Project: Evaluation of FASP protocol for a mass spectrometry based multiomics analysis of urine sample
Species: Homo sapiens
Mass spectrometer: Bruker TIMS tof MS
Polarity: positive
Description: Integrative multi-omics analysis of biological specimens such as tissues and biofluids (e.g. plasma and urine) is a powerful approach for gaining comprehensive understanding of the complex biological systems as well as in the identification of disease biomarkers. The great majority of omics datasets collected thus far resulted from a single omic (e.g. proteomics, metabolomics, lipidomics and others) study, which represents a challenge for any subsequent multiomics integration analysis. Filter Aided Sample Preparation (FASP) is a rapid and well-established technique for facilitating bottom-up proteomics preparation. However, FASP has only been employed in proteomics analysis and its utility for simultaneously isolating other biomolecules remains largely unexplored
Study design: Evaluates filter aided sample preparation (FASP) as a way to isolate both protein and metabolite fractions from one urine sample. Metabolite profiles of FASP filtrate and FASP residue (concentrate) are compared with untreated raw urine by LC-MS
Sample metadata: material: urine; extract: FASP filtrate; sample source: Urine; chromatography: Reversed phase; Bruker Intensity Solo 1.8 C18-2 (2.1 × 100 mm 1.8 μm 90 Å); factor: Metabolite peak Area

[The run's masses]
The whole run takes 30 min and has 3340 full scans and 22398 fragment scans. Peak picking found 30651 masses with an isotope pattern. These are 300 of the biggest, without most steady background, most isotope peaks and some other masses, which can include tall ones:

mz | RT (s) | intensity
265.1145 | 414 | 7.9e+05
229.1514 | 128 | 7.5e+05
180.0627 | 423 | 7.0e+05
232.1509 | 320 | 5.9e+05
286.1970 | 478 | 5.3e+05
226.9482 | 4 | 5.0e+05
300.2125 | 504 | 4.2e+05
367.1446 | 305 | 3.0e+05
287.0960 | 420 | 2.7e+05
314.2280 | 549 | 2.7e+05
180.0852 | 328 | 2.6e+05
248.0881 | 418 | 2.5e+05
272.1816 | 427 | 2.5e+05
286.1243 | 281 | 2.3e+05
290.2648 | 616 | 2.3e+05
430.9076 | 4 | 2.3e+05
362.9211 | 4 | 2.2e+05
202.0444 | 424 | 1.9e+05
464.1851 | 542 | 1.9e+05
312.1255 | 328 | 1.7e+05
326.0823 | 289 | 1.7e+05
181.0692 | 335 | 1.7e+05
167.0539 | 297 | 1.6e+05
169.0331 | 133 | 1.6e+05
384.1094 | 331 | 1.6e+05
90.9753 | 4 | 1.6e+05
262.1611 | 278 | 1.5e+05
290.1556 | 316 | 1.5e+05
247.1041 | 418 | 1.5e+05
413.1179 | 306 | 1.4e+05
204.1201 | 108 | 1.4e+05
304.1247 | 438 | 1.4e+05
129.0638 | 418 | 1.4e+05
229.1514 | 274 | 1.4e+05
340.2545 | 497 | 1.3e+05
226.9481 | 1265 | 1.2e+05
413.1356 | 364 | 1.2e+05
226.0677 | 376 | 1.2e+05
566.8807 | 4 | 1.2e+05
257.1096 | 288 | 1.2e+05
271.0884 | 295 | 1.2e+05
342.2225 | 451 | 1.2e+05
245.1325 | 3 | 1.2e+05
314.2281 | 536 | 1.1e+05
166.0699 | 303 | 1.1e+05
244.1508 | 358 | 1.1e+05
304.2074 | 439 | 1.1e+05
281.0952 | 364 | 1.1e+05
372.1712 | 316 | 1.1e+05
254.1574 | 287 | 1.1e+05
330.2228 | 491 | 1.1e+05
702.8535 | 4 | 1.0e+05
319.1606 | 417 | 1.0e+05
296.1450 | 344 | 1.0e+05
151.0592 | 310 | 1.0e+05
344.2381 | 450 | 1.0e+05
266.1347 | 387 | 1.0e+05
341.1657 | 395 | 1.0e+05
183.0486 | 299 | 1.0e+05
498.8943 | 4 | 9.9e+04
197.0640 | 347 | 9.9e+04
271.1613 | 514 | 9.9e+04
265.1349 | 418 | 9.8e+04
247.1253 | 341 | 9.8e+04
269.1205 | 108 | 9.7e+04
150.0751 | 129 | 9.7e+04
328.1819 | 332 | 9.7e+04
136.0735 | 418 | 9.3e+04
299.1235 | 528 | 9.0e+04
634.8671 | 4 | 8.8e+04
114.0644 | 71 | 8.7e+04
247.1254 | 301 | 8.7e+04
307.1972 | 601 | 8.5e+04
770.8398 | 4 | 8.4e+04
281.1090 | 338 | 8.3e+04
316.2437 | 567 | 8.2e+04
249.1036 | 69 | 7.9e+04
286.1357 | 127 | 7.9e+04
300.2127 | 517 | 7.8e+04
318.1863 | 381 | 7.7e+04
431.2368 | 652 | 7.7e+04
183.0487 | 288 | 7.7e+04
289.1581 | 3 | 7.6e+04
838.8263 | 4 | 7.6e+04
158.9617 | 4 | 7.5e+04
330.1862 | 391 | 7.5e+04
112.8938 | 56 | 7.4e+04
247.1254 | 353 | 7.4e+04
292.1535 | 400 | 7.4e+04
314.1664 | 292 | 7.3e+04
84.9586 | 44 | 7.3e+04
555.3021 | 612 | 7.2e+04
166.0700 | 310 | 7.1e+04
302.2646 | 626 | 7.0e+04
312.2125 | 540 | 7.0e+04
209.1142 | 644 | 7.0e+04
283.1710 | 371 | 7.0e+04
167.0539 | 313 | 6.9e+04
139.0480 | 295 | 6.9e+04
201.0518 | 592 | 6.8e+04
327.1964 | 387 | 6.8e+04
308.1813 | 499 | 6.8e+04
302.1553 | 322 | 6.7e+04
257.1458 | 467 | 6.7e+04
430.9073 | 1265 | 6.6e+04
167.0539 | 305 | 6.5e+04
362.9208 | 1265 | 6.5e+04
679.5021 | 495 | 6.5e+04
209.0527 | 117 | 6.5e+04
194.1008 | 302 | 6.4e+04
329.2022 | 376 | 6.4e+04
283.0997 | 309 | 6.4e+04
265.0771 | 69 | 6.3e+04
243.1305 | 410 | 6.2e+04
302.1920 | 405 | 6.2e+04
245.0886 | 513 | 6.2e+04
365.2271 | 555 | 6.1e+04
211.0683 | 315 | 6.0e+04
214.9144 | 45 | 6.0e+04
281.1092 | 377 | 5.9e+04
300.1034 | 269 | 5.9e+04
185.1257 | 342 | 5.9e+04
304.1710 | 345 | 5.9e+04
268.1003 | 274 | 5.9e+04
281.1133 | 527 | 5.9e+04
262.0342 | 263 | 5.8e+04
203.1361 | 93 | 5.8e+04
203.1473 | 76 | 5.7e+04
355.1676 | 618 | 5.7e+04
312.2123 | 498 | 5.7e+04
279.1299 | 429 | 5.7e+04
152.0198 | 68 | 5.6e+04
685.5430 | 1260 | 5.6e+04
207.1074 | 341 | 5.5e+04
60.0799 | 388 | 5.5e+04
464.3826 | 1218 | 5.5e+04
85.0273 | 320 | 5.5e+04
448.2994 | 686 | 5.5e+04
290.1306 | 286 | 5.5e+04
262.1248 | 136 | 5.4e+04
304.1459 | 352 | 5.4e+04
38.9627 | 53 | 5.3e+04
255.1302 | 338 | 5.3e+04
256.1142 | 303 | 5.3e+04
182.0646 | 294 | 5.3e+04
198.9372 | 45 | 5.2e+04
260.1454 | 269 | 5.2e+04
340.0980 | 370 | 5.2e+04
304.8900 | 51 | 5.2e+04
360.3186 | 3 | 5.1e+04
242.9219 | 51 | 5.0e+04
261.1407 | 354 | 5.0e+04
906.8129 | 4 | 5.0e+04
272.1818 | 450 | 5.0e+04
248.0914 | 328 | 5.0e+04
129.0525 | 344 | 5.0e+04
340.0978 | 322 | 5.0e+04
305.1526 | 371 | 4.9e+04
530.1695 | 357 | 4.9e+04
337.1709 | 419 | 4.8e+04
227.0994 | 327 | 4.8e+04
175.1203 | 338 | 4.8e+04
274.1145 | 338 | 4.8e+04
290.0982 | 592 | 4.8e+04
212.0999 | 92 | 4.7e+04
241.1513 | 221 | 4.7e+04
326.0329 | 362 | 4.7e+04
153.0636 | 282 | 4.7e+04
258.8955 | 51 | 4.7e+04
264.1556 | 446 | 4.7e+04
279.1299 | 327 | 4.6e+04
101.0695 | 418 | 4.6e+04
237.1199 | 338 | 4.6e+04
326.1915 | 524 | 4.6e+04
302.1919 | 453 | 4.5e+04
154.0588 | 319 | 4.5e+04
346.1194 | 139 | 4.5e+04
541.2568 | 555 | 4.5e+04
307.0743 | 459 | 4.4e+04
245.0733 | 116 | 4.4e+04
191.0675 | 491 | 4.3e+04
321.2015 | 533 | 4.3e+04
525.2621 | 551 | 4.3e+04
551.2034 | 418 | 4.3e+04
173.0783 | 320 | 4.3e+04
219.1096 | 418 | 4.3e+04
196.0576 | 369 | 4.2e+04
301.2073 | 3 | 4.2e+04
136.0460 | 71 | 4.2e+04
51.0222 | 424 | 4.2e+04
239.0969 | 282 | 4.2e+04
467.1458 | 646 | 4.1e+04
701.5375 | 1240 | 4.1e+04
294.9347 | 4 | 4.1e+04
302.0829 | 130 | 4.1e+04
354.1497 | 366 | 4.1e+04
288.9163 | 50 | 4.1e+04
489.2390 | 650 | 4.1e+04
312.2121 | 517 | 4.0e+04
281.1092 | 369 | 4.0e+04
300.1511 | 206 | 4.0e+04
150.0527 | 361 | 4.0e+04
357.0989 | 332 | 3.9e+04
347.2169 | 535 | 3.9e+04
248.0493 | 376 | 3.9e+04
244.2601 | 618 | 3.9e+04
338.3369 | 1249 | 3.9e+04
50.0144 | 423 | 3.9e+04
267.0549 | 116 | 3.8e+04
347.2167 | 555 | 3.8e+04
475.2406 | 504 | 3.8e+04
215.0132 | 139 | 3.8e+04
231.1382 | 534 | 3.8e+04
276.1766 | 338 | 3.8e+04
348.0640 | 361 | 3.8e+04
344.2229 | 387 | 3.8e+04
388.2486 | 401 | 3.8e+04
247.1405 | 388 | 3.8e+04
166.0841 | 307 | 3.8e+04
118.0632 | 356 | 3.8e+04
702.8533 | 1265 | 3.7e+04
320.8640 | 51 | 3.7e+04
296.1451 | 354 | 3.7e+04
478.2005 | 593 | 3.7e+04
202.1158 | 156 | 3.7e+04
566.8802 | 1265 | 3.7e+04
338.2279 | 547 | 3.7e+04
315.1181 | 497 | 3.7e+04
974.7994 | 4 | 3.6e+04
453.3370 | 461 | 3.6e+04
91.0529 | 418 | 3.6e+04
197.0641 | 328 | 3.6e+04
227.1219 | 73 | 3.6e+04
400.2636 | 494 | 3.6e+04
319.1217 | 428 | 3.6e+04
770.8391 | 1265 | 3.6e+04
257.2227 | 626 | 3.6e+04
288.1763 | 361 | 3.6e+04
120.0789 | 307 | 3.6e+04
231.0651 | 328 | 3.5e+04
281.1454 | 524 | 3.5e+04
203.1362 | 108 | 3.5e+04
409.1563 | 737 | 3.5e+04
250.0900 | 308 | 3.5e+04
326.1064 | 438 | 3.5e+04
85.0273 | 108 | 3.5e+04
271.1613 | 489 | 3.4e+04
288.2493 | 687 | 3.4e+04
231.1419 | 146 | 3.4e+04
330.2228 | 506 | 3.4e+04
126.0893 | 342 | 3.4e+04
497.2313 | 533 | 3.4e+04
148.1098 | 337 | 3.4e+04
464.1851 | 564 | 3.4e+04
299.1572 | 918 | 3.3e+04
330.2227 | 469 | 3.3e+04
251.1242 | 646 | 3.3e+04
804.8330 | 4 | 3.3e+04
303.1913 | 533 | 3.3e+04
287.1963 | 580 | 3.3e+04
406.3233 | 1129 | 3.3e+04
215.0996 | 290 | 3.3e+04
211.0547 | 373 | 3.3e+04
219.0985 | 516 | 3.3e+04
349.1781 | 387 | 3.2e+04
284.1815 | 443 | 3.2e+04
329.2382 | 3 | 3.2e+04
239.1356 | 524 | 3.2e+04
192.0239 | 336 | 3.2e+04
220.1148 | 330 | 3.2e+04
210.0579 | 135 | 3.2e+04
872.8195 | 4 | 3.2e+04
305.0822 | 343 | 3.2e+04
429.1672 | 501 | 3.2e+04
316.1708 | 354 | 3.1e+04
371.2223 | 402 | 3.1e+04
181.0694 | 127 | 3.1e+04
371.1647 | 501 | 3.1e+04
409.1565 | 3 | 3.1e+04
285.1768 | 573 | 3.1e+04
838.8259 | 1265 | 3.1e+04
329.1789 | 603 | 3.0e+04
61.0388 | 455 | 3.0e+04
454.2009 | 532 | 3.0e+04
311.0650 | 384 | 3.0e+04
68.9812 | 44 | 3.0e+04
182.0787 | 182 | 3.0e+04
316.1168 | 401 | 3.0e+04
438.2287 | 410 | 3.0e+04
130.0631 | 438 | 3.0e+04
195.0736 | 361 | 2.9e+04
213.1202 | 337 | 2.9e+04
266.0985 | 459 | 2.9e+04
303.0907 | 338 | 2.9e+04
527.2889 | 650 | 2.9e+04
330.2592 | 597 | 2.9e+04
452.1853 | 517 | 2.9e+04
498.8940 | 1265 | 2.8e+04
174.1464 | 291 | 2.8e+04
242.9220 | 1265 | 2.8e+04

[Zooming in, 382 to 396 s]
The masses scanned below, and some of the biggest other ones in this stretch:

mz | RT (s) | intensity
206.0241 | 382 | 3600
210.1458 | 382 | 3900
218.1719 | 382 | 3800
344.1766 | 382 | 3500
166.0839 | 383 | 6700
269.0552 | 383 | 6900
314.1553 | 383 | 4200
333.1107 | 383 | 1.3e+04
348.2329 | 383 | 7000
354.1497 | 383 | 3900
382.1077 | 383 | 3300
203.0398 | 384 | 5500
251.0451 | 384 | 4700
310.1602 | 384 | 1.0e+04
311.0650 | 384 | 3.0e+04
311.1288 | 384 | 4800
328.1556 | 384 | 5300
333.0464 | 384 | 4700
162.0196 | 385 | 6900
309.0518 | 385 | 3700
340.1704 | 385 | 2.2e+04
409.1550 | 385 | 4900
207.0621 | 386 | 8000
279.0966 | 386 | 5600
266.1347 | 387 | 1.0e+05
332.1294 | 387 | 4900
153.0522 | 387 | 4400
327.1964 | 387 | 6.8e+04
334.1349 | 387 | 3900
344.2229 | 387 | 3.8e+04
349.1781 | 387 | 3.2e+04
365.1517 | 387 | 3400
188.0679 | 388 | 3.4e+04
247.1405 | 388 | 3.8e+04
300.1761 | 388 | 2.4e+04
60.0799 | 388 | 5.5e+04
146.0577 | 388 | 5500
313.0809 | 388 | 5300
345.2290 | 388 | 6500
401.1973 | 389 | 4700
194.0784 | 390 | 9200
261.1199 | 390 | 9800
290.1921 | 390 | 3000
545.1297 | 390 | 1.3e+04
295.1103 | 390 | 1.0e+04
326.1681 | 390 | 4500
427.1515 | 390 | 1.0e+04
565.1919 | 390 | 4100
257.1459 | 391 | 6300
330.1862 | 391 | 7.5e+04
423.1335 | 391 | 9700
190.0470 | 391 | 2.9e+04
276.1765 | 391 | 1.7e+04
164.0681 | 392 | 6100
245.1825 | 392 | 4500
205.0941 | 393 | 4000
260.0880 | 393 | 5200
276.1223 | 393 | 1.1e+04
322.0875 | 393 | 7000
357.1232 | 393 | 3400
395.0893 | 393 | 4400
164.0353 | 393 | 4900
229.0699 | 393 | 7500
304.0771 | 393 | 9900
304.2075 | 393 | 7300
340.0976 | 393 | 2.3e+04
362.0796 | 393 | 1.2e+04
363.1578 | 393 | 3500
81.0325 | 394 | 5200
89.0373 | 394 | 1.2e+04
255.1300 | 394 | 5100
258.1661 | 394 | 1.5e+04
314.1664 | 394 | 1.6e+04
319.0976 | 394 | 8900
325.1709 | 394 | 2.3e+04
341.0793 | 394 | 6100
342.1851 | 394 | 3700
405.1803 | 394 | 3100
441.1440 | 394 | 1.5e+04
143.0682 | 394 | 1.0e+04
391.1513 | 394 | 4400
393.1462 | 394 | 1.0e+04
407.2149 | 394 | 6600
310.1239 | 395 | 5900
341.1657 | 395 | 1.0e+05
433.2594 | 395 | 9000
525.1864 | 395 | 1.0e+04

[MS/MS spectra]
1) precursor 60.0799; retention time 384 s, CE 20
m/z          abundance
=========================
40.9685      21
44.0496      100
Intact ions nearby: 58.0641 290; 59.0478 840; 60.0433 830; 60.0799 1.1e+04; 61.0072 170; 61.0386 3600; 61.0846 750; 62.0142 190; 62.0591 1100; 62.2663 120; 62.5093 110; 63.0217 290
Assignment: Composition C3H10N+; not identified further. A better scan would help confirm this.
Possible structures for C3H9N [M+H]+ (probability): 0.14 Trimethylamine, CN(C)C; 0.13 Isopropylamine, CC(C)N; 0.07 Ethylmethylamine, CCNC; 0.04 Propylamine, CCCN; 0.62 other
Peak assignments: 44.0496: C2H6N+ (CH4 lost)

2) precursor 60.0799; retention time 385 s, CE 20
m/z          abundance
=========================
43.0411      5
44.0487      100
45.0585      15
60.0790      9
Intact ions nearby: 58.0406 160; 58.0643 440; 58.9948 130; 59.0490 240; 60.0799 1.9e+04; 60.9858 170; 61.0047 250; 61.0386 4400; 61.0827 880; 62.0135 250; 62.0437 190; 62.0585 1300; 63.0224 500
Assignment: Ion formula probably C3H10N+.
Possible structures for C3H9N [M+H]+ (probability): 0.43 Trimethylamine, CN(C)C; 0.06 Isopropylamine, CC(C)N; 0.03 Ethylmethylamine, CCNC; 0.48 other
Peak assignments: 44.0487: C2H6N+ (CH4 lost); 60.0790: C3H10N+ (precursor)

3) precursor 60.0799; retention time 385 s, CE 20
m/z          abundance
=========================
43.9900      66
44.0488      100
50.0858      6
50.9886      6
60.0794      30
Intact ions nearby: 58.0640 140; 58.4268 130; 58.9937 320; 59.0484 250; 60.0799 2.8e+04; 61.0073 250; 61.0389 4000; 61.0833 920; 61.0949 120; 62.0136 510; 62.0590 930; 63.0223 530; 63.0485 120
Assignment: Ion formula probably C3H10N+.
Peak assignments: 44.0488: C2H6N+ (CH4 lost); 60.0794: C3H10N+ (precursor)

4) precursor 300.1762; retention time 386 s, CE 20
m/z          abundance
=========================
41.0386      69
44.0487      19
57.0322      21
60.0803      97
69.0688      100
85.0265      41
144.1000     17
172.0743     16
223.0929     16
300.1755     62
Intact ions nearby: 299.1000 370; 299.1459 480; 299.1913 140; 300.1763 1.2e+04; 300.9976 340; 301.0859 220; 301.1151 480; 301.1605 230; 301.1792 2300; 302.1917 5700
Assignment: Composition C15H26NO5+; not identified further. A better scan would help confirm this.
Peak assignments: 41.0386: C3H5+; 44.0487: C2H6N+; 57.0322: C3H5O+; 60.0803: C3H10N+; 69.0688: C5H9+; 85.0265: C4H5O2+; 144.1000: C7H14NO2+ (C8H12O3 lost); 223.0929: C12H15O4+; 300.1755: C15H26NO5+ (precursor)

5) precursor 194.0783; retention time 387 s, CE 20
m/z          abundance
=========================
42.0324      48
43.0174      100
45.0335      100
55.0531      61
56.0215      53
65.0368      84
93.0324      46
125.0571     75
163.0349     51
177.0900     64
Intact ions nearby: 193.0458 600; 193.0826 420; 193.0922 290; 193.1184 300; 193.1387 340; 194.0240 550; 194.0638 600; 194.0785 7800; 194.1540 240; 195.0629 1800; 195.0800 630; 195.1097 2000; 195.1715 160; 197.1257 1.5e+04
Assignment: Ion formula probably C10H12NO3+. A better scan would help confirm this.
Peak assignments: 42.0324: C2H4N+ (C8H8O3 lost); 43.0174: C2H3O+ (C8H9NO2 lost); 45.0335: C2H5O+ (C8H7NO2 lost); 55.0531: C4H7+ (C6H5NO3 lost); 65.0368: C5H5+ (C5H7NO3 lost); 93.0324: C6H5O+ (C4H7NO2 lost)

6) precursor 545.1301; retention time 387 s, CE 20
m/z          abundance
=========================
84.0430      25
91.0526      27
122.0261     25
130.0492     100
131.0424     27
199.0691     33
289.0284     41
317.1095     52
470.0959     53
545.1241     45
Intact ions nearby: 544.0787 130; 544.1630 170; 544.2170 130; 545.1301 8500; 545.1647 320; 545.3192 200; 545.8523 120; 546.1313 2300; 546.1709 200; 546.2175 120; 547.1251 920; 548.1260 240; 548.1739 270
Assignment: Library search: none. Formula: undetermined. Losses from the precursor: C2H5NO2 to 470.0959.

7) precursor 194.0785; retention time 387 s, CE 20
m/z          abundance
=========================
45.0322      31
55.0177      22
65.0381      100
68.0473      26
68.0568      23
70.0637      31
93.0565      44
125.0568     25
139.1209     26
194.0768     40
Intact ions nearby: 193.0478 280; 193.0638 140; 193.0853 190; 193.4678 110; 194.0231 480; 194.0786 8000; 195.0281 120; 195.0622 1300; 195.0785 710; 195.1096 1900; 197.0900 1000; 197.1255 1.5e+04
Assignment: Ion formula probably C10H12NO3+. A better scan would help confirm this.
Peak assignments: 45.0322: C2H5O+ (C8H7NO2 lost); 55.0177: C3H3O+ (C7H9NO2 lost); 65.0381: C5H5+ (C5H7NO3 lost); 68.0473: C4H6N+ (C6H6O3 lost); 70.0637: C4H8N+ (C6H4O3 lost)

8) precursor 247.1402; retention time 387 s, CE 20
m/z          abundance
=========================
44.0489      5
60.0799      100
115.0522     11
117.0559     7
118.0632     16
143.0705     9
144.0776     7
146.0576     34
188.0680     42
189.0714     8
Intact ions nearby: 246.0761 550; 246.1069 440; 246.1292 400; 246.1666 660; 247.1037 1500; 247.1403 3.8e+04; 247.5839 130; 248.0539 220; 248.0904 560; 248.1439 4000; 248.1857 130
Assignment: [M]+ of C14H19N2O2, probably Hypaphorine, C[N+](C)(C)C(Cc1c[nH]c2ccccc12)C(=O)O. Class: Carboxylic acids and derivatives.
Possible structures for C14H19N2O2 [M]+ (probability): 0.89 Hypaphorine, C[N+](C)(C)C(Cc1c[nH]c2ccccc12)C(=O)O; 0.11 other
Peak assignments: 44.0489: C2H6N+; 60.0799: C3H10N+ protonated trimethylamine; 115.0522: C9H7+ (C5H12N2O2 lost); 118.0632: C8H8N+ (*c1c[nH]c2ccccc12); 146.0576: C9H8NO+ (C5H11NO lost); 188.0680: C11H10NO2+ (*C(Cc1c[nH]c2ccccc12)C(=O)O)

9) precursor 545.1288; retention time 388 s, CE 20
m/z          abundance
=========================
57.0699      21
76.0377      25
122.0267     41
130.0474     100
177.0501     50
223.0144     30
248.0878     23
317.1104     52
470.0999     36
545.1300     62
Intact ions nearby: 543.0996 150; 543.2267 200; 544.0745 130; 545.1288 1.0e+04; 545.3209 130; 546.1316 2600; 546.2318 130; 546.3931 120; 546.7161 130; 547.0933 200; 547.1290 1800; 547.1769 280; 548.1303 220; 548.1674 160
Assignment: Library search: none. Formula: undetermined. Losses from the precursor: C2H5NO2 to 470.0999. By mass alone: 76.0377 C2H6NO2+, 57.0699 C4H9+.

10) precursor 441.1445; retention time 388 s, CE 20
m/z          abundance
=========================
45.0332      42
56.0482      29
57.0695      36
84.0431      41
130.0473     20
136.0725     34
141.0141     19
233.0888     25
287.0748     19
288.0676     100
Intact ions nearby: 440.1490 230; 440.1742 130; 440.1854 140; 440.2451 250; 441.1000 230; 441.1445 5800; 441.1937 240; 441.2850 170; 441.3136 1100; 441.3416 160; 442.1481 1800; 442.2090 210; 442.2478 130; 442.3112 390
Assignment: Ion formula probably C19H25N2O10+. A better scan would help confirm this.
Peak assignments: 45.0332: C2H5O+; 56.0482: C3H6N+; 57.0695: C4H9+; 84.0431: C4H6NO+; 287.0748: C12H15O8+ (C7H10N2O2 lost); 288.0676: C11H14NO8+ (C8H11NO2 lost)

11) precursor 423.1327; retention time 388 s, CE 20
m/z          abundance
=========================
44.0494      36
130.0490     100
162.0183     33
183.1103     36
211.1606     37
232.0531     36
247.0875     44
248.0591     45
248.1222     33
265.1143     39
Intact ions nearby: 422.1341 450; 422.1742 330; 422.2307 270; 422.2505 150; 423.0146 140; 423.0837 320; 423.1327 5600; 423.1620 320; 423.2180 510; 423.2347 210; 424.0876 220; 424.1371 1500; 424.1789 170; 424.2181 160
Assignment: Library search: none. Formula: undetermined. By mass alone: 44.0494 C2H6N+.

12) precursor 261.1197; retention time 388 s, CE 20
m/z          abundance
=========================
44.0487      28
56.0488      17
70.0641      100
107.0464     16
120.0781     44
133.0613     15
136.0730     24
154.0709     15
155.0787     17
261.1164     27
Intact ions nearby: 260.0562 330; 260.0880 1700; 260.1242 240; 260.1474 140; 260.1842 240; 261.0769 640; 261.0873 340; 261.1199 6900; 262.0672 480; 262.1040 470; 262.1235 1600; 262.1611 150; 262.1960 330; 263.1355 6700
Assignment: Tentatively cyclo(tyrosyl-prolyl), O=C1NC(Cc2ccc(O)cc2)C(=O)N2CCCC12 or a related isomer (C14H16N2O3, [M+H]+). Class: Carboxylic acids and derivatives.
Peak assignments: 44.0487: C2H6N+; 56.0488: C3H6N+; 70.0641: C4H8N+ (C10H9NO3 lost); 107.0464: C2H7N2O3+ (C12H10 lost); 133.0613: C4H9N2O3+ (C10H8 lost)

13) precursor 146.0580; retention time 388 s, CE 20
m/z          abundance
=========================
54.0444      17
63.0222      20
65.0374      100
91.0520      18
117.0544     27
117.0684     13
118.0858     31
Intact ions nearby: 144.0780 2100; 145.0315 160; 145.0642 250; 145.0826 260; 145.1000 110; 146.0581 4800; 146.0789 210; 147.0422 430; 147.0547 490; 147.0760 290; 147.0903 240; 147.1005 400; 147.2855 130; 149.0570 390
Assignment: Appears at about the same time as scan 8, whose fragments include this mass, so it may be a piece formed before the scan. From this scan alone: Ion formula probably C9H8NO+.
Peak assignments: 63.0222: C5H3+ (C4H5NO lost); 65.0374: C5H5+ (C4H3NO lost); 91.0520: C7H7+ (C2HNO lost)

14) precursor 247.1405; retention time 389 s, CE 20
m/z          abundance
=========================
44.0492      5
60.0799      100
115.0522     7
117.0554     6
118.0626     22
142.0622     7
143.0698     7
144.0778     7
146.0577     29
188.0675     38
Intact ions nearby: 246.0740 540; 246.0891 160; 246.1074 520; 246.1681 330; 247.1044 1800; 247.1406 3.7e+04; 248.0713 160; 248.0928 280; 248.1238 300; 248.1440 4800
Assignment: [M]+ of C14H19N2O2, probably Hypaphorine, C[N+](C)(C)C(Cc1c[nH]c2ccccc12)C(=O)O. Class: Carboxylic acids and derivatives.
Possible structures for C14H19N2O2 [M]+ (probability): 0.90 Hypaphorine, C[N+](C)(C)C(Cc1c[nH]c2ccccc12)C(=O)O; 0.10 other
Peak assignments: 44.0492: C2H6N+; 60.0799: C3H10N+ protonated trimethylamine; 115.0522: C9H7+ (C5H12N2O2 lost); 118.0626: C8H8N+ (*c1c[nH]c2ccccc12); 146.0577: C9H8NO+ (C5H11NO lost); 188.0675: C11H10NO2+ (*C(Cc1c[nH]c2ccccc12)C(=O)O)

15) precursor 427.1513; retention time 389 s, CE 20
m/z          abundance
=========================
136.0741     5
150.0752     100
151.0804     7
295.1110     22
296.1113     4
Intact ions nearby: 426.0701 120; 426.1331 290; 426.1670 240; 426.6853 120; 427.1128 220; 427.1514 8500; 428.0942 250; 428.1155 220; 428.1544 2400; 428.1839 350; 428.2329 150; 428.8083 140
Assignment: [M+H]+ of C16H22N6O8; best candidate, uncertain: CC(O)C(NC(=O)N(C)c1ncnc2c1ncn2C1OC(CO)C(O)C1O)C(=O)O.
Possible structures for C16H22N6O8 [M+H]+ (probability): 0.59 CC(O)C(NC(=O)N(C)c1ncnc2c1ncn2C1OC(CO)C(O)C1O)C(=O)O; 0.41 other
Peak assignments: 136.0741: C8H10NO+

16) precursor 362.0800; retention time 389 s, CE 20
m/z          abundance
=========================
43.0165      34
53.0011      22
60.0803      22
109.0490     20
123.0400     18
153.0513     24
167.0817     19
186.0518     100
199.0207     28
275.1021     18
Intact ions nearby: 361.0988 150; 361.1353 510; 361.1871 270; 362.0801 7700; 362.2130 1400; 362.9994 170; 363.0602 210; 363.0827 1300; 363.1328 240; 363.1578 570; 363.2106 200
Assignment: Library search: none. Formula: undetermined. Losses from the precursor: C6H8O6 to 186.0518. By mass alone: 60.0803 C3H10N+, 43.0165 C2H3O+.

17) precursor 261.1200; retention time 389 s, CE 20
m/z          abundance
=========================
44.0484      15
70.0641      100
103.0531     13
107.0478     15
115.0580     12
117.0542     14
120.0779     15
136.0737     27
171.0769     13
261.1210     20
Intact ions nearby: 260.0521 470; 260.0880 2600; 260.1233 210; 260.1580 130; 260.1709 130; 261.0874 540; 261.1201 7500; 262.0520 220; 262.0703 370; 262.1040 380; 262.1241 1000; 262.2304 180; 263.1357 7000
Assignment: Tentatively cyclo(tyrosyl-prolyl), O=C1NC(Cc2ccc(O)cc2)C(=O)N2CCCC12 or a related isomer (C14H16N2O3, [M+H]+).
Possible structures for C14H16N2O3 [M+H]+ (probability): 0.34 cyclo(tyrosyl-prolyl), O=C1NC(Cc2ccc(O)cc2)C(=O)N2CCCC12; 0.66 other
Peak assignments: 44.0484: C2H6N+; 70.0641: C4H8N+ (C10H9NO3 lost); 103.0531: C8H7+ (C6H10N2O3 lost); 107.0478: C7H7O+ (C7H10N2O2 lost); 117.0542: C5H9O3+ (C9H8N2 lost); 136.0737: C8H10NO+ (C6H7NO2 lost); 171.0769: C7H11N2O3+ (C7H6 lost); 261.1210: C14H17N2O3+ (precursor)

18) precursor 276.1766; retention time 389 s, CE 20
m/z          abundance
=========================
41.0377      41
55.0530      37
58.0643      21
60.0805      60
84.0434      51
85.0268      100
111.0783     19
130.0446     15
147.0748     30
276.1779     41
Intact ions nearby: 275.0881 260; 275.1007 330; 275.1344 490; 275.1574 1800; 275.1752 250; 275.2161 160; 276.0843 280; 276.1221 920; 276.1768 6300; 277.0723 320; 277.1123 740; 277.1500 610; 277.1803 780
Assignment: Ion C13H26NO5+, likely [M+H]+ of C13H25NO5; structure open. A better scan would help confirm this.
Peak assignments: 41.0377: C3H5+; 55.0530: C4H7+; 58.0643: C3H8N+; 60.0805: C3H10N+; 84.0434: C4H6NO+ (C9H20O4 lost); 85.0268: C4H5O2+ (C9H21NO3 lost); 111.0783: C7H11O+ (C6H15NO4 lost); 276.1779: C13H26NO5+ (precursor)

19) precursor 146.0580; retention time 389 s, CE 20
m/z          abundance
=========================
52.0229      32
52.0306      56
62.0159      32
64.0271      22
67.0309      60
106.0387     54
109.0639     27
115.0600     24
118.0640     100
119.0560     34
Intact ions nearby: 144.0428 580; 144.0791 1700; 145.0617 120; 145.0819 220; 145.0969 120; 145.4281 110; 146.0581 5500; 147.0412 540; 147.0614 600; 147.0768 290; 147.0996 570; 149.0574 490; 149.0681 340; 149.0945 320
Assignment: Elutes with scan 8, which has this ion among its fragments, so it may be a piece formed before the scan. From this scan alone: Composition C9H8NO+; not identified further. A better scan would help confirm this. Much of the strong signal is not assigned to this ion.

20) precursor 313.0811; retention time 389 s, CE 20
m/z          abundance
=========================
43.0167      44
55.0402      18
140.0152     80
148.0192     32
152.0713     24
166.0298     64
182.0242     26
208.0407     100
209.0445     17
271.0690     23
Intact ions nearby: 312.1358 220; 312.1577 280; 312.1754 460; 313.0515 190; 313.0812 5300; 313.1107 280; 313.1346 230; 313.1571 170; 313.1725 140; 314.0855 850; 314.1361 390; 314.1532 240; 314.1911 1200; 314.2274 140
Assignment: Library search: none. Formula: undetermined. Losses from the precursor: C2H2O to 271.0690. By mass alone: 43.0167 C2H3O+.

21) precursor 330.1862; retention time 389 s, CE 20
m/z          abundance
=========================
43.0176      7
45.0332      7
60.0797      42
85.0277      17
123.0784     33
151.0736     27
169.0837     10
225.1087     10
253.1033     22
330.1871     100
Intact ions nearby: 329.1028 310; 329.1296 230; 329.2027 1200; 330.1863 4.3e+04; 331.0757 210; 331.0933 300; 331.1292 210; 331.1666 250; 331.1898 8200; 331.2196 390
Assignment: Ion C16H28NO6+, likely [M+H]+ of C16H27NO6; structure open. Class: Fatty Acyls.
Peak assignments: 43.0176: C2H3O+; 45.0332: C2H5O+; 60.0797: C3H10N+; 85.0277: C4H5O2+; 123.0784: C8H11O+; 151.0736: C9H11O2+ (C7H17NO4 lost); 169.0837: C9H13O3+ (C7H15NO3 lost); 225.1087: C12H17O4+ (C4H11NO2 lost); 253.1033: C13H17O5+; 330.1871: C16H28NO6+ (precursor)

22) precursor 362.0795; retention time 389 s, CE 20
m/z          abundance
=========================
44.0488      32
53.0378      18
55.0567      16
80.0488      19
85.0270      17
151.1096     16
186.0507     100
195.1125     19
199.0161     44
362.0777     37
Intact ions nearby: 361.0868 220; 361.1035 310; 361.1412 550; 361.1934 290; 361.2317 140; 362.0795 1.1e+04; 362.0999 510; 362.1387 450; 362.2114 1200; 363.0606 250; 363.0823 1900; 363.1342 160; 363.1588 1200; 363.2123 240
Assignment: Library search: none. Formula: undetermined. Losses from the precursor: C6H8O6 to 186.0507. By mass alone: 44.0488 C2H6N+.

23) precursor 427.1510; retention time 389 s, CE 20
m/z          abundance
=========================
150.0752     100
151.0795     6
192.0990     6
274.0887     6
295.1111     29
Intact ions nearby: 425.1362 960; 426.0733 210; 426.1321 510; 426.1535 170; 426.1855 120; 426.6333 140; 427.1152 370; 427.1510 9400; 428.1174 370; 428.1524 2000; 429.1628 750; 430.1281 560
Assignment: [M+H]+ of C16H22N6O8; best candidate, uncertain: CC(O)C(NC(=O)N(C)c1ncnc2c1ncn2C1OC(CO)C(O)C1O)C(=O)O.
Possible structures for C16H22N6O8 [M+H]+ (probability): 0.59 CC(O)C(NC(=O)N(C)c1ncnc2c1ncn2C1OC(CO)C(O)C1O)C(=O)O; 0.41 other
Peak assignments: 274.0887: C11H16NO7+ (C5H7N5O lost)

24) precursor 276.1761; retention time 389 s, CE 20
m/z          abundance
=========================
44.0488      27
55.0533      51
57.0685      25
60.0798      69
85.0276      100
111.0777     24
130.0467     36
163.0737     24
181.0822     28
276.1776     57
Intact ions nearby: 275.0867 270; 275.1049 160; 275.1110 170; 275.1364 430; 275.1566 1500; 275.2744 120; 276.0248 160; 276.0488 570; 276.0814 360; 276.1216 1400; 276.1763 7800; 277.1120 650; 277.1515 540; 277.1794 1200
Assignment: Ion C13H26NO5+, likely [M+H]+ of C13H25NO5; structure open. A better scan would help confirm this.
Peak assignments: 44.0488: C2H6N+; 55.0533: C4H7+; 57.0685: C4H9+; 60.0798: C3H10N+; 85.0276: C4H5O2+ (C9H21NO3 lost); 163.0737: C10H11O2+; 276.1776: C13H26NO5+ (precursor)

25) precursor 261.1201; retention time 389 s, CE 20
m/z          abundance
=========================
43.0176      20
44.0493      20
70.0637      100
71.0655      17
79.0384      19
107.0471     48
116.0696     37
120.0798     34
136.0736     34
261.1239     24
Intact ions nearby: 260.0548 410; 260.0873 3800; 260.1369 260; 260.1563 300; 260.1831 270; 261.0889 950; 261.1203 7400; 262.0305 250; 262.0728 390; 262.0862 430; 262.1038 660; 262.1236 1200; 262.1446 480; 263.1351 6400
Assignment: Tentatively cyclo(tyrosyl-prolyl), O=C1NC(Cc2ccc(O)cc2)C(=O)N2CCCC12 or a related isomer (C14H16N2O3, [M+H]+).
Peak assignments: 43.0176: C2H3O+; 44.0493: C2H6N+; 70.0637: C4H8N+ (C10H9NO3 lost); 79.0384: C2H7O3+ (C12H10N2 lost); 107.0471: C7H7O+ (C7H10N2O2 lost); 116.0696: C5H10NO2+ (C9H7NO lost); 120.0798: C8H10N+ (C6H7NO3 lost); 136.0736: C8H10NO+ (C6H7NO2 lost); 261.1239: C14H17N2O3+ (precursor)

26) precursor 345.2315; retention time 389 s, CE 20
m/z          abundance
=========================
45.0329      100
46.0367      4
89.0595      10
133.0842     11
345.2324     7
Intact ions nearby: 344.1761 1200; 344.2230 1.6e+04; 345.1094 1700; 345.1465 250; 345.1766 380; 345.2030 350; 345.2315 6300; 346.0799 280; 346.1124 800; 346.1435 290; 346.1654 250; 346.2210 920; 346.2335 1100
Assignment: [M+NH4]+ of C14H30O8, probably heptaethylene glycol, OCCOCCOCCOCCOCCOCCOCCO. Class: Organooxygen compounds. What was isolated is the M+1 isotope of that ion.

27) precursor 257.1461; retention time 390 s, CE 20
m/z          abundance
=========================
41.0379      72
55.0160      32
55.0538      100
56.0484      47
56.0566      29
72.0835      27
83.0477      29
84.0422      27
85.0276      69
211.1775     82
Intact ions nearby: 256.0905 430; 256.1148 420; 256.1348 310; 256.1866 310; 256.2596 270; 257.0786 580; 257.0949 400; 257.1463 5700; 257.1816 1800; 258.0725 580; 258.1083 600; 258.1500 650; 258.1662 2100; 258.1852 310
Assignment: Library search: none. Formula: undetermined. By mass alone: 56.0484 C3H6N+, 55.0538 C4H7+, 55.0160 C3H3O+, 41.0379 C3H5+.

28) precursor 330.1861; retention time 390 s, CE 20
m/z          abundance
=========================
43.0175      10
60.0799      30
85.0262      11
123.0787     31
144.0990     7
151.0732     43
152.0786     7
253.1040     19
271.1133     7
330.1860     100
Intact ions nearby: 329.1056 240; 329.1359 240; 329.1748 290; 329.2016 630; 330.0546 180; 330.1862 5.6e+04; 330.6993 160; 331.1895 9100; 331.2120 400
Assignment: Ion C16H28NO6+, likely [M+H]+ of C16H27NO6; structure open. Class: Fatty Acyls.
Peak assignments: 43.0175: C2H3O+; 60.0799: C3H10N+; 85.0262: C4H5O2+; 123.0787: C8H11O+; 151.0732: C9H11O2+ (C7H17NO4 lost); 253.1040: C13H17O5+; 271.1133: C13H19O6+ (C3H9N lost); 330.1860: C16H28NO6+ (precursor)

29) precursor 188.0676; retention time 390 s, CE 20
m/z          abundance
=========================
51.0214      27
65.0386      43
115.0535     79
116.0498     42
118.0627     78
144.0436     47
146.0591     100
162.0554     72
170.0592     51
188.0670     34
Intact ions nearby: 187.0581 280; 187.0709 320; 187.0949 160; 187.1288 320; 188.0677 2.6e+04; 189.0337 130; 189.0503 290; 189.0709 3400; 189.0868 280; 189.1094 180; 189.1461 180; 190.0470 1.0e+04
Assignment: Appears at about the same time as scan 8, whose fragments include this mass, so it may be a piece formed before the scan. Going by this scan only: Ion formula probably C11H10NO2+.
Peak assignments: 51.0214: C4H3+ (C7H7NO2 lost); 65.0386: C5H5+ (C6H5NO2 lost); 115.0535: C9H7+ (C2H3NO2 lost); 116.0498: C8H6N+ (C3H4O2 lost); 118.0627: C8H8N+ (C3H2O2 lost); 144.0436: C9H6NO+ (C2H4O lost); 146.0591: C9H8NO+ (C2H2O lost); 162.0554: C9H8NO2+ (C2H2 lost); 170.0592: C11H8NO+ (H2O lost)

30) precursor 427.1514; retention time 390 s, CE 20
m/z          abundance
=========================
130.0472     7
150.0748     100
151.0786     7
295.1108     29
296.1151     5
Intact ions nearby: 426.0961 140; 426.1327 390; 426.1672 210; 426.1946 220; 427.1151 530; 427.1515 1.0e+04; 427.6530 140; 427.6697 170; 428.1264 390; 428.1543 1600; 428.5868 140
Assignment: [M+H]+ of C16H22N6O8; best candidate, uncertain: CC(O)C(NC(=O)N(C)c1ncnc2c1ncn2C1OC(CO)C(O)C1O)C(=O)O.
Possible structures for C16H22N6O8 [M+H]+ (probability): 0.59 CC(O)C(NC(=O)N(C)c1ncnc2c1ncn2C1OC(CO)C(O)C1O)C(=O)O; 0.41 other

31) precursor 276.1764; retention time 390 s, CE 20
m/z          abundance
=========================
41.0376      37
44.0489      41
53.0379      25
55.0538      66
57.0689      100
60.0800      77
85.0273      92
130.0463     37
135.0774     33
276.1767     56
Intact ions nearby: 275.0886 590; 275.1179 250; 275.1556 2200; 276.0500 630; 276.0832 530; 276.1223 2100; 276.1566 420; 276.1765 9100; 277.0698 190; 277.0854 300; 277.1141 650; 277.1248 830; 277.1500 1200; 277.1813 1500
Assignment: Ion C13H26NO5+, likely [M+H]+ of C13H25NO5; structure open. Class: Fatty Acyls.
Peak assignments: 41.0376: C3H5+; 44.0489: C2H6N+; 53.0379: C4H5+; 55.0538: C4H7+; 57.0689: C4H9+; 60.0800: C3H10N+; 85.0273: C4H5O2+ (C9H21NO3 lost); 276.1767: C13H26NO5+ (precursor)

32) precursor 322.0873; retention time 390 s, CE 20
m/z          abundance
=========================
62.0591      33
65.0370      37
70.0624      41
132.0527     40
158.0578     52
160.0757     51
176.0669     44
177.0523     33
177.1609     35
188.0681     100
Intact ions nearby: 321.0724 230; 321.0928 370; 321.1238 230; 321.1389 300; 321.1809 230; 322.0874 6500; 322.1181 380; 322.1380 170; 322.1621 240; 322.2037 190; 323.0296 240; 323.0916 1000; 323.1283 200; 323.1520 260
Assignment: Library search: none. Formula: undetermined. By mass alone: 62.0591 C2H8NO+.

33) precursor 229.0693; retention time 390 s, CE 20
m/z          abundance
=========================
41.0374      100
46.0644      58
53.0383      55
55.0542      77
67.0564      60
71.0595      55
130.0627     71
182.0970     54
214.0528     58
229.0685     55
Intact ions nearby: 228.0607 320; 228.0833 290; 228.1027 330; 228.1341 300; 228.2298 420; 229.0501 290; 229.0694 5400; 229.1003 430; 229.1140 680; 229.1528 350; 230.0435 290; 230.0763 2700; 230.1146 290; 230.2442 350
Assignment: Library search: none. Formula: undetermined. Losses from the precursor: C6H8O6 to 53.0383. By mass alone: 71.0595 C3H7N2+, 55.0542 C4H7+, 46.0644 C2H8N+, 41.0374 C3H5+.

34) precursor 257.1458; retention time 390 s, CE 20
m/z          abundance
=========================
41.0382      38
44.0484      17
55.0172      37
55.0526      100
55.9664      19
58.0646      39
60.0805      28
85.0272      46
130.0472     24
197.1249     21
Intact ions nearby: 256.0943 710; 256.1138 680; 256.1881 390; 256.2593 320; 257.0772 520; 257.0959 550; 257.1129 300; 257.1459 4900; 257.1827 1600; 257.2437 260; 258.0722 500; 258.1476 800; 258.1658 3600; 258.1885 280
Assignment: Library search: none. Formula: undetermined. Losses from the precursor: C2H4O2 to 197.1249. By mass alone: 60.0805 C3H10N+, 58.0646 C3H8N+, 55.0526 C4H7+, 55.0172 C3H3O+, 44.0484 C2H6N+, 41.0382 C3H5+.

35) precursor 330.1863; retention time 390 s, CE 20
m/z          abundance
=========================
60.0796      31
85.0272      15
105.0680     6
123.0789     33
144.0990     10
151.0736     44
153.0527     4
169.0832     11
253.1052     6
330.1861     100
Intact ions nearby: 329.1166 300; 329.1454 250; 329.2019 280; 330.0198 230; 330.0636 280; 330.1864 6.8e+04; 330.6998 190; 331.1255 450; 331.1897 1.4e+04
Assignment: Ion C16H28NO6+, likely [M+H]+ of C16H27NO6; structure open. Class: Fatty Acyls.
Peak assignments: 60.0796: C3H10N+; 85.0272: C4H5O2+; 105.0680: C8H9+; 123.0789: C8H11O+; 151.0736: C9H11O2+ (C7H17NO4 lost); 153.0527: C8H9O3+ (C8H19NO3 lost); 169.0832: C9H13O3+ (C7H15NO3 lost); 253.1052: C13H17O5+; 330.1861: C16H28NO6+ (precursor)

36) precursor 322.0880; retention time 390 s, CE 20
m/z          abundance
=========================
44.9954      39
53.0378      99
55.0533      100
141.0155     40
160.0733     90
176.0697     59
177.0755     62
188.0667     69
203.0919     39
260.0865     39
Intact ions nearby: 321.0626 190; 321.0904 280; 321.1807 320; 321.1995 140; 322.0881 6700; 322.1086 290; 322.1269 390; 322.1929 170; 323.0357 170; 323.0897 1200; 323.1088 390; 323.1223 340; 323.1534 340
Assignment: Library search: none. Candidate ion formulas, none certain: C13H17NNaO7+, score 0.10. By mass alone: 55.0533 C4H7+.

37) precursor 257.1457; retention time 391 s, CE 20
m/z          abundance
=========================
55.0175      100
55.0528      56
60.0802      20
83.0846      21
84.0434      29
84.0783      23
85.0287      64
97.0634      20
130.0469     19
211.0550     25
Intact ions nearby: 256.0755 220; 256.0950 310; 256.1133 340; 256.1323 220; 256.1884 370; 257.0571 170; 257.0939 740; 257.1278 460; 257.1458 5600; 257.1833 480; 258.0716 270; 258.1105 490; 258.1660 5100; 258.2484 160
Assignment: Ion formula probably C10H22N2NaO4+. The call may need more than this one scan.
Possible structures for C5H11NO2 [2M+Na]+ (probability): 0.12 VALINE, CC(C)C(N)C(=O)O; 0.88 other
Peak assignments: 55.0175: C3H3O+; 55.0528: C4H7+; 60.0802: C3H10N+ (C7H12NNaO4 lost); 83.0846: C6H11+ (C4H11N2NaO4 lost); 85.0287: C4H5O2+; 130.0469: C3H9NNaO3+ (C7H13NO lost)

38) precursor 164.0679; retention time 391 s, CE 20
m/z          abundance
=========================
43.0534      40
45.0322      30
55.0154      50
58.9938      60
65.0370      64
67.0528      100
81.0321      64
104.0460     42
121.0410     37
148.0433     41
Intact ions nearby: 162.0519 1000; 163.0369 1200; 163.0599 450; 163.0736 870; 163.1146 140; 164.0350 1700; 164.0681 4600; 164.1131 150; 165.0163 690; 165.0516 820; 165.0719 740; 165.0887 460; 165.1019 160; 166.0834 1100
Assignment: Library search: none. Candidate ion formulas, none certain: C9H10NO2+, score 0.55. If right, neutral C9H9NO2, [M+H]+. Under C9H10NO2+: peaks explained: 81.0321 C5H5O+, 67.0528 C5H7+, 65.0370 C5H5+, 45.0322 C2H5O+, 43.0534 C3H7+. Losses from the precursor: C2H4O2 to 104.0460.

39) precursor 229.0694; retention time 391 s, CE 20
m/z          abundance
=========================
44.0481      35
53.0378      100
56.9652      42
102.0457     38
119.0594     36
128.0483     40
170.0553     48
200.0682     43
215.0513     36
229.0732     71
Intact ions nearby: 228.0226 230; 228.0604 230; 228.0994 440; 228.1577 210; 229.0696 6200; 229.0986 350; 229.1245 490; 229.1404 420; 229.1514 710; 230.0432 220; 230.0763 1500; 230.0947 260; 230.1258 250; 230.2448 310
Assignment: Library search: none. Formula: undetermined. Losses from the precursor: C6H8O6 to 53.0378. By mass alone: 44.0481 C2H6N+.

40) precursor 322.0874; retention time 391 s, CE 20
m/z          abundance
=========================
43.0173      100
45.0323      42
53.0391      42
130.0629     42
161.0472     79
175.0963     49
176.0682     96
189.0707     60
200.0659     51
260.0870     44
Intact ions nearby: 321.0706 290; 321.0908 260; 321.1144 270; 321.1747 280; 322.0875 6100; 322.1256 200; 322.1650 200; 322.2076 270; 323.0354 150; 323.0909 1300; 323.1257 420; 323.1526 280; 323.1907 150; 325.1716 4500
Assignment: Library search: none. Candidate ion formulas, none certain: C15H16NO7+, score 0.17; C13H17NNaO7+, score 0.14. By mass alone: 53.0391 C4H5+, 45.0323 C2H5O+, 43.0173 C2H3O+.

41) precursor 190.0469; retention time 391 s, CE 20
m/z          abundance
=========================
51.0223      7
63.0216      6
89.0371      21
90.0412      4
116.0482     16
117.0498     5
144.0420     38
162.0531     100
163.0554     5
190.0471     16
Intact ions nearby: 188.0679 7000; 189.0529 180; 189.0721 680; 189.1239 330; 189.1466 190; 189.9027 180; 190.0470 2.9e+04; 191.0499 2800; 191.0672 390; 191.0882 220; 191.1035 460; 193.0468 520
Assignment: Composition C10H8NO3+; not identified further.
Peak assignments: 51.0223: C4H3+ (C6H5NO3 lost); 63.0216: C5H3+ (C5H5NO3 lost); 89.0371: C7H5+ (C3H3NO3 lost); 116.0482: C8H6N+ (C2H2O3 lost); 144.0420: C9H6NO+ (CH2O2 lost); 162.0531: C9H8NO2+ (CO lost); 190.0471: C10H8NO3+ (precursor)

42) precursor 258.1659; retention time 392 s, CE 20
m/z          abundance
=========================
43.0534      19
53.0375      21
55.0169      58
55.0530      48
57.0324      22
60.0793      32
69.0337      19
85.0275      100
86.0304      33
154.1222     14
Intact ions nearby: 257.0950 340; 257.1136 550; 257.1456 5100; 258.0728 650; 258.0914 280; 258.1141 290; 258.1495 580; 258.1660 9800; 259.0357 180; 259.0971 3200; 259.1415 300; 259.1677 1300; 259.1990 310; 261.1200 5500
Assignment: A weak lead: CAR 6:1, C13H23NO4, [M+H]+. A better scan would help confirm this.
Peak assignments: 43.0534: C3H7+; 53.0375: C4H5+; 55.0169: C3H3O+; 55.0530: C4H7+; 57.0324: C3H5O+; 60.0793: C3H10N+ (C10H14O4 lost); 69.0337: C4H5O+ (C9H19NO3 lost); 85.0275: C4H5O2+ (C9H19NO2 lost); 154.1222: C9H16NO+ (C4H8O3 lost)

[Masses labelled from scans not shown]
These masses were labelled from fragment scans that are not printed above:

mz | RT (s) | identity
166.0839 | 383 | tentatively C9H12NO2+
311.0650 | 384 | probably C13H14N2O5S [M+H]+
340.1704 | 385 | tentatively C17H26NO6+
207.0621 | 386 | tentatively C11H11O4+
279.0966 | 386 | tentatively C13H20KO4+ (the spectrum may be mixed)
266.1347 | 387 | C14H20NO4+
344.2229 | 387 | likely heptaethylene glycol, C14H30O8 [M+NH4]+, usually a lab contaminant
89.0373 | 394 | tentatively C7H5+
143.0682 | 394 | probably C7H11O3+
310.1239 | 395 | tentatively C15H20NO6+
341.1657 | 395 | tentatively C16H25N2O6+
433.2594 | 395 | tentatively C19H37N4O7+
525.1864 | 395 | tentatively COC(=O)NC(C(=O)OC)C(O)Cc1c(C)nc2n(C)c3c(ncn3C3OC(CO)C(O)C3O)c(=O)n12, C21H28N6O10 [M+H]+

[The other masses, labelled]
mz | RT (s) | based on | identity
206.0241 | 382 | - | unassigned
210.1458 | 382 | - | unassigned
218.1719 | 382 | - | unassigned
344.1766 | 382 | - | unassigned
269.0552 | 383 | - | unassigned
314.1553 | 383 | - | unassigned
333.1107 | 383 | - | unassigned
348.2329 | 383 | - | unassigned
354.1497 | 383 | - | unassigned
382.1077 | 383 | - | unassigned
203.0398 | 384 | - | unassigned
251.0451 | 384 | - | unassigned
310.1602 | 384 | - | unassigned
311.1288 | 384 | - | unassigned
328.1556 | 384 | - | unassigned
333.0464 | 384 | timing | probably [M+Na]+ of the molecule that gives 311.0650 (C13H14N2O5S)
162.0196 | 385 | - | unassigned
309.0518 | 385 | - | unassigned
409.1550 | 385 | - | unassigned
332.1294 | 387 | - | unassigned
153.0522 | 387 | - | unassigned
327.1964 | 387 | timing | probably [M+H]+ of the molecule that gives 344.2229 (likely heptaethylene glycol), usually a lab contaminant
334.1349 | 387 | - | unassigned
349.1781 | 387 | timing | probably [M+Na]+ of the molecule that gives 344.2229 (likely heptaethylene glycol), usually a lab contaminant
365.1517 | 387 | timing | probably [M+K]+ of the molecule that gives 344.2229 (likely heptaethylene glycol), usually a lab contaminant
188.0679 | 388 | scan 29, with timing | C11H10NO2+, probably an in-source fragment of the molecule that gives 247.1405 (likely Hypaphorine)
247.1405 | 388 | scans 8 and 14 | likely Hypaphorine, C14H19N2O2 [M]+
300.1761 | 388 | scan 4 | probably C15H26NO5+
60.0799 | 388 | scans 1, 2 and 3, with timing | C3H10N+, probably an in-source fragment of the molecule that gives 247.1405 (likely Hypaphorine)
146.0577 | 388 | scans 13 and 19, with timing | C9H8NO+, probably an in-source fragment of the molecule that gives 247.1405 (likely Hypaphorine)
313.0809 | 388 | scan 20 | unassigned
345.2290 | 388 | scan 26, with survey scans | probably an isotope peak of 344.2229
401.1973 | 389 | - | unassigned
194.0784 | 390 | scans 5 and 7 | tentatively C10H12NO3+
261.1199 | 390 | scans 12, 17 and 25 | tentatively cyclo(tyrosyl-prolyl) or an isomer, C14H16N2O3 [M+H]+
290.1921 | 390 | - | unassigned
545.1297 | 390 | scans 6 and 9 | unassigned
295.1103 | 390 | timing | probably an in-source fragment of the molecule that gives 427.1515 (C16H22N6O8)
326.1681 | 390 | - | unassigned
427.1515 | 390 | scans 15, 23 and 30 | tentatively CC(O)C(NC(=O)N(C)c1ncnc2c1ncn2C1OC(CO)C(O)C1O)C(=O)O, C16H22N6O8 [M+H]+
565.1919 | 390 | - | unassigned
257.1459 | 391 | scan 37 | tentatively C10H22N2NaO4+
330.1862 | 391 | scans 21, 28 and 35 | probably C16H27NO6 [M+H]+
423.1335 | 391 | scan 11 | unassigned
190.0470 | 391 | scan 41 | C10H8NO3+
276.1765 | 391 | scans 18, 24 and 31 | probably C13H25NO5 [M+H]+
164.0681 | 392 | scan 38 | unassigned
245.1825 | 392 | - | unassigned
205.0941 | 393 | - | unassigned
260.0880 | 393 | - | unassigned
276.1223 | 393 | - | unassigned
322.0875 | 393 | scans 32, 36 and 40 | unassigned
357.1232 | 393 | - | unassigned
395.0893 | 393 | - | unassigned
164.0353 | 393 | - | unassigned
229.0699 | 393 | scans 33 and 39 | unassigned
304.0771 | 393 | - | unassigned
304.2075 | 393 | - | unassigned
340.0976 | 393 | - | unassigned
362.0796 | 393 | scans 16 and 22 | unassigned
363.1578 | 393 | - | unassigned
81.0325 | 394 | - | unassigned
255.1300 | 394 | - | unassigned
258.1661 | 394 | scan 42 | tentatively CAR 6:1, C13H23NO4 [M+H]+
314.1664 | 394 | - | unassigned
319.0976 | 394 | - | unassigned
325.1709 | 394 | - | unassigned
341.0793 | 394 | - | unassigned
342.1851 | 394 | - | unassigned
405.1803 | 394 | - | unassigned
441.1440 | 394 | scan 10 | tentatively C19H25N2O10+
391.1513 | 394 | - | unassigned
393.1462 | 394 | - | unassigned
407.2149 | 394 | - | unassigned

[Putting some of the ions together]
- At 384 s, 2 masses probably come from one molecule, C13H14N2O5S: 311.0650 [M+H]+ and 333.0464 [M+Na]+.
- At 387 s, 4 masses probably come from one molecule, likely heptaethylene glycol (C14H30O8), usually a lab contaminant: 344.2229 [M+NH4]+, 327.1964 [M+H]+, 349.1781 [M+Na]+ and 365.1517 [M+K]+.
- At 388 s, 4 masses probably come from one molecule, likely Hypaphorine (C14H19N2O2): 247.1405 [M]+, 60.0799 fragment, 146.0577 fragment and 188.0679 fragment.
- At 390 s, 2 masses probably come from one molecule, tentatively CC(O)C(NC(=O)N(C)c1ncnc2c1ncn2C1OC(CO)C(O)C1O)C(=O)O (C16H22N6O8): 427.1515 [M+H]+ and 295.1103 fragment.